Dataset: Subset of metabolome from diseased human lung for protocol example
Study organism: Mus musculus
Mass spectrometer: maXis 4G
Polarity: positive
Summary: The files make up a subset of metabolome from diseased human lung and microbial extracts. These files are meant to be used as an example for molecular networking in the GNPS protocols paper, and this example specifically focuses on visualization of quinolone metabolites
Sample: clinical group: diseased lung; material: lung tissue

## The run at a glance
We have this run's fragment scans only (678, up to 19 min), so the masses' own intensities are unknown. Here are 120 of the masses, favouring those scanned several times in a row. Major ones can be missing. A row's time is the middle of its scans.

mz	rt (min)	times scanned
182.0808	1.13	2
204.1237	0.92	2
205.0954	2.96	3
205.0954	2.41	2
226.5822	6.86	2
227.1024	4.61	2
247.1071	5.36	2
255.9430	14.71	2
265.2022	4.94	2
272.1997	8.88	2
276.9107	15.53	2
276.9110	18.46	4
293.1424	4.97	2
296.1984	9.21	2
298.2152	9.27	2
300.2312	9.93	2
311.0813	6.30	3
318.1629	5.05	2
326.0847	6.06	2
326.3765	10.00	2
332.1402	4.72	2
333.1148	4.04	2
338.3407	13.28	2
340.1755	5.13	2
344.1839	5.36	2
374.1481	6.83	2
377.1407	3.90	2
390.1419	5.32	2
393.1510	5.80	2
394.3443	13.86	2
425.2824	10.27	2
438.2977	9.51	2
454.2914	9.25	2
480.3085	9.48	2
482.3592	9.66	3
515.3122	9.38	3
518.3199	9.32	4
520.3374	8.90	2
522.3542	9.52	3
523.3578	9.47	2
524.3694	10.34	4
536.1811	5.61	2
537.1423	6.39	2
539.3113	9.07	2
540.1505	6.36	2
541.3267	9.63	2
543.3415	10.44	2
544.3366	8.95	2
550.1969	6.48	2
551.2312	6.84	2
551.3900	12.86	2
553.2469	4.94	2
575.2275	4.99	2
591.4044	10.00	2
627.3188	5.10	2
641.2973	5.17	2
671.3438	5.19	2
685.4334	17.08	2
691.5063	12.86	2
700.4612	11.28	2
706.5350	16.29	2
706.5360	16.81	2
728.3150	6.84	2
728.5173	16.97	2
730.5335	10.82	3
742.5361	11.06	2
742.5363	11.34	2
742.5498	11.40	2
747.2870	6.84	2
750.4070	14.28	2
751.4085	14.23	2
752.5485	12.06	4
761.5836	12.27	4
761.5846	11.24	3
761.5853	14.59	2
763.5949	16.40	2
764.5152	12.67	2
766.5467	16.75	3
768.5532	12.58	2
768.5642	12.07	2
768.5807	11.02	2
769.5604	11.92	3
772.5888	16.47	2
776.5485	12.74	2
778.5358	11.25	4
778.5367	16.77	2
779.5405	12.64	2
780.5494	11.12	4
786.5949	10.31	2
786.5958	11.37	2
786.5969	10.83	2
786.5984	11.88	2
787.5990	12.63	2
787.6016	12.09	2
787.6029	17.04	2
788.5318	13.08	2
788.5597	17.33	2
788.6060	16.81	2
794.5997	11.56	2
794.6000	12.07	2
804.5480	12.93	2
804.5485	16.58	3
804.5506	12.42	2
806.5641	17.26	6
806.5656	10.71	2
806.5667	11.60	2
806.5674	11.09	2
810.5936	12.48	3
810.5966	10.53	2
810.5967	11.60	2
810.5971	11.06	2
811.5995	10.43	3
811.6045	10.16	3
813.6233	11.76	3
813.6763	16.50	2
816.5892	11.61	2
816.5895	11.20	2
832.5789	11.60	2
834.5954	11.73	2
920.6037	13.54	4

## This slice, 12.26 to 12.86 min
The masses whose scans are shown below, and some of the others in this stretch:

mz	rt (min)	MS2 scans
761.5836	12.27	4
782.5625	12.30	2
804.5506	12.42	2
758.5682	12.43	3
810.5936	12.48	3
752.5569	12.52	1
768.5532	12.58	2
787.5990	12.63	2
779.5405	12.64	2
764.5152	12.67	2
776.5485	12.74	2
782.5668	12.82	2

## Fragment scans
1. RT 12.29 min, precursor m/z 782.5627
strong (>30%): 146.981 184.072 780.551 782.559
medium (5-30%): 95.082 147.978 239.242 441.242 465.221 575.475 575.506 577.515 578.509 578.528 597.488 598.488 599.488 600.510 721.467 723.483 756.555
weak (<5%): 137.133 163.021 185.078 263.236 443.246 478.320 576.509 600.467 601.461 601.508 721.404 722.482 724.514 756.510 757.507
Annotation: Probably PC 34:1, C42H82NO8P, as [M+Na]+.
Peak assignments:
146.981 = C2H5NaO4P+
782.559 = precursor

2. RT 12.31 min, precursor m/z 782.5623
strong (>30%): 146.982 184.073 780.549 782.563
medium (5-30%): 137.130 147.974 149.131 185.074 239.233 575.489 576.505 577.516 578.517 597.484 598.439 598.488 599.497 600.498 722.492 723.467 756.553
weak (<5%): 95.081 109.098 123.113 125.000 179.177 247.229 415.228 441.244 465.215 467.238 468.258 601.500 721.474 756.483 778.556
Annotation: Probably PC 34:1, C42H82NO8P, as [M+Na]+.
Peak assignments:
146.982 = C2H5NaO4P+
576.505 = C33H71NO4P+
598.439 = C30H65NO8P+
600.498 = C36H67NNaO4+
782.563 = precursor

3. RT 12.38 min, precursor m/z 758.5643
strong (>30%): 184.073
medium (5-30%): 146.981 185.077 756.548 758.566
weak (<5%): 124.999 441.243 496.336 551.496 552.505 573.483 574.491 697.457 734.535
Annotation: Ion C42H81NO8P+, likely [M+H]+ of C42H80NO8P; structure open. Likely class: Glycerophospholipids.

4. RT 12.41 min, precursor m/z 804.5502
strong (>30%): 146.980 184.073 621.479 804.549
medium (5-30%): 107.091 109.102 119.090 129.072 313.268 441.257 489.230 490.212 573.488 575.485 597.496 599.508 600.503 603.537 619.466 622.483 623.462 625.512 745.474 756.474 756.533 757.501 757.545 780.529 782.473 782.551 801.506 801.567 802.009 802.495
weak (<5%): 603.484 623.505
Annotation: Ion formula probably C46H79NO8P+. Likely class: Glycerophospholipids.
Peak assignments:
109.102 = C8H13+
573.488 = C37H65O4+
599.508 = C39H67O4+
603.537 = C39H71O4+
745.474 = C43H70O8P+ loss of C3H9N
804.549 = precursor

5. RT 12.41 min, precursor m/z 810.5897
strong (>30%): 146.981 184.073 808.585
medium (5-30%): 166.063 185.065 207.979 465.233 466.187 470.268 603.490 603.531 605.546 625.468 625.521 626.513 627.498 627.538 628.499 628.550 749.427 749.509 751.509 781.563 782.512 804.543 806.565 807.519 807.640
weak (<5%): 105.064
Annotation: Ion formula probably C46H85NO8P+. A better scan would help confirm this.

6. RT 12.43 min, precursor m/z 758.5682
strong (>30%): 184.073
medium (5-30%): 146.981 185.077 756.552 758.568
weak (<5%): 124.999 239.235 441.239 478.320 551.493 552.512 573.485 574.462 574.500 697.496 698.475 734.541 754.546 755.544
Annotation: Ion C42H81NO8P+, likely [M+H]+ of C42H80NO8P; structure open. Likely class: Glycerophospholipids.
Peak assignments:
124.999 = C2H6O4P+
758.568 = precursor

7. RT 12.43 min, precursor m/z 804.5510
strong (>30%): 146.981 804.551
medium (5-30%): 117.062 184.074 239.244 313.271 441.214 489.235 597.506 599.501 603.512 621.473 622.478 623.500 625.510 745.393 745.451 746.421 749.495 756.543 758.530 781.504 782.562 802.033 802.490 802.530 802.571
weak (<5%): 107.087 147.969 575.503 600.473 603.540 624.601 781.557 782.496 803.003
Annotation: A weak lead: PC O-36:5;O, C44H80NO8P, [M+Na]+.
Peak assignments:
107.087 = C8H11+
146.981 = C2H5NaO4P+
313.271 = C19H37O3+
489.235 = C25H39NaO6P+
804.551 = precursor

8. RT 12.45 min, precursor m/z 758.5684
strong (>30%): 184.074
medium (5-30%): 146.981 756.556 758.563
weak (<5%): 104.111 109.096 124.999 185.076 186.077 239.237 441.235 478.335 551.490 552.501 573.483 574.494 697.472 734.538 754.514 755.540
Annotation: Ion C42H81NO8P+, likely [M+H]+ of C42H80NO8P; structure open. Likely class: Glycerophospholipids.

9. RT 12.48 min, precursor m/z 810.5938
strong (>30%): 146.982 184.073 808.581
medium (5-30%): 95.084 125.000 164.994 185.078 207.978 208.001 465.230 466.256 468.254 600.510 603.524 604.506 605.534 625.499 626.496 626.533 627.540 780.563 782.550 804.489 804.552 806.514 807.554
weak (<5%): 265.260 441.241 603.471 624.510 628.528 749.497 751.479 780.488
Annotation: Probably PC 38:4, C46H84NO8P, as [M+H]+.
Peak assignments:
95.084 = C7H11+
125.000 = C2H6O4P+
146.982 = C4H4O4P+
164.994 = C4H6O5P+
466.256 = C21H41NO8P+
600.510 = C35H71NO4P+
603.471 = C34H68O6P+
624.510 = C37H71NO4P+
628.528 = C40H70NO4+

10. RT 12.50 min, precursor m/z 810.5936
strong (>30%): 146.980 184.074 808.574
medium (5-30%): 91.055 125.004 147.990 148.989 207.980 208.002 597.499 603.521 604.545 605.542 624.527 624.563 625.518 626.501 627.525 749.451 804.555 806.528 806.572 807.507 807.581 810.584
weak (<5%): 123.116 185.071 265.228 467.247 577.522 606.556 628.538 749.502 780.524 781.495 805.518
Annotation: Probably PC 38:4, C46H84NO8P, as [M+H]+.

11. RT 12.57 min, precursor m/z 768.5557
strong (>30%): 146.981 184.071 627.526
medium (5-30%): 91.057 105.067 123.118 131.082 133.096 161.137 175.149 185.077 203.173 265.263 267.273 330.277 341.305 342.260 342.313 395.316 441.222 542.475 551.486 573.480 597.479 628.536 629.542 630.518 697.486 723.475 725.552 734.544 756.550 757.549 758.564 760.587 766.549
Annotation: Probably PE 38:4, C43H78NO8P, as [M+H]+.
Peak assignments:
123.118 = C9H15+
175.149 = C13H19+
330.277 = C22H36NO+
341.305 = C21H41O3+
342.260 = C19H36NO4+
342.313 = C24H40N+
395.316 = C24H43O4+
542.475 = C32H64NO5+
551.486 = C38H63O2+
630.518 = C36H73NO5P+
725.552 = C42H78O7P+ loss of HNCO

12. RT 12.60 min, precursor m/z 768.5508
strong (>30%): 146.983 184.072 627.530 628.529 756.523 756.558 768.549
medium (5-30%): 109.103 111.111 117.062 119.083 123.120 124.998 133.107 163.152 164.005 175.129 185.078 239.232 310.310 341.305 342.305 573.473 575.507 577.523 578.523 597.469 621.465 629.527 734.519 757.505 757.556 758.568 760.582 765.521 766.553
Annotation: The ion is C43H79NO8P+. Likely class: Glycerophospholipids.
Peak assignments:
124.998 = C2H6O4P+
146.983 = C4H4O4P+
310.310 = C20H40NO+
341.305 = C21H41O3+
575.507 = C37H67O4+
577.523 = C37H69O4+
627.530 = C41H71O4+
628.529 = C40H70NO4+
768.549 = precursor

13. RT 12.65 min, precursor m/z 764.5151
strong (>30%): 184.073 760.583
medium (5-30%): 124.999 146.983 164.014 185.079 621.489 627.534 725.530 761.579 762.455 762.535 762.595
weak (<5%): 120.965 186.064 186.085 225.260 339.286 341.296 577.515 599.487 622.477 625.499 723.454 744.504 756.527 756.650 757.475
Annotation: Ion C43H75NO8P+, likely [M+H-H2O]+ of C43H76NO9P; structure open.
Peak assignments:
124.999 = C2H6O4P+
146.983 = C4H4O4P+
339.286 = C21H39O3+
627.534 = C41H71O4+

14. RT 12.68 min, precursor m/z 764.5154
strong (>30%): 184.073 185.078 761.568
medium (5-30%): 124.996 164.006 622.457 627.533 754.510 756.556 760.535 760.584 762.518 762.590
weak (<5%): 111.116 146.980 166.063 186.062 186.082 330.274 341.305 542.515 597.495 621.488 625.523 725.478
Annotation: Ion formula probably C43H75NO8P+. A better scan would help confirm this.

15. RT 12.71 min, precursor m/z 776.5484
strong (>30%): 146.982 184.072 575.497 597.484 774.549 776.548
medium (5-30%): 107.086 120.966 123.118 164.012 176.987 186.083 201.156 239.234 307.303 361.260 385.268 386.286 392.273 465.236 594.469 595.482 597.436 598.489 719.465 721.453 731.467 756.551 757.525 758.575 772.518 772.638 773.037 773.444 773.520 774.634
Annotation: Low-mass fragments fit 123.118 C9H15+, 107.086 C8H11+. Formula: undetermined. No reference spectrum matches.

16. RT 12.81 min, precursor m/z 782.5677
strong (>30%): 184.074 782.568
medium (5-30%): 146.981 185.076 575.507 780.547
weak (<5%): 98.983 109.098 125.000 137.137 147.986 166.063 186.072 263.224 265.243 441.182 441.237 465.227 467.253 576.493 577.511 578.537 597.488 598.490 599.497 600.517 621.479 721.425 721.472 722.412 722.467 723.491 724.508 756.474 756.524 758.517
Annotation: Ion formula probably C44H81NO8P+. Likely class: Glycerophospholipids.
Peak assignments:
575.507 = C37H67O4+
782.568 = precursor

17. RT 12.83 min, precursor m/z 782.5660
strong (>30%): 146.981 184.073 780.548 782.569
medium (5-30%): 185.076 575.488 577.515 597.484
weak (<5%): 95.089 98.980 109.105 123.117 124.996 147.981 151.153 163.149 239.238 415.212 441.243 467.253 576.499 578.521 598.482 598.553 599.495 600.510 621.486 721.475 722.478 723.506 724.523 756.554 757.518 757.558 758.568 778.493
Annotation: Ion formula probably C44H81NO8P+. Likely class: Glycerophospholipids.

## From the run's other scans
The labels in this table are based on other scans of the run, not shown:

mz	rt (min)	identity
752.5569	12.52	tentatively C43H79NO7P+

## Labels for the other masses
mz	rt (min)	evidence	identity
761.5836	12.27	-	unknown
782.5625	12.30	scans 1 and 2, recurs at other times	likely PC 34:1, C42H82NO8P [M+Na]+ (perhaps background, or a peak's tail)
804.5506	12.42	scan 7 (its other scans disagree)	tentatively PC O-36:5;O, C44H80NO8P [M+Na]+
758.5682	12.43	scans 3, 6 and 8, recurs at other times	probably C42H80NO8P [M+H]+ (perhaps background, or a peak's tail)
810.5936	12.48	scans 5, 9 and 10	likely PC 38:4, C46H84NO8P [M+H]+
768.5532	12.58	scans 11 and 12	likely PE 38:4, C43H78NO8P [M+H]+
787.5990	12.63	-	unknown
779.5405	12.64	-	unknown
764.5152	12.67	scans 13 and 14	probably C43H76NO9P [M+H-H2O]+
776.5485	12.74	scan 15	unknown
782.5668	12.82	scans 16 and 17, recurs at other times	tentatively C44H81NO8P+ (perhaps background, or a peak's tail)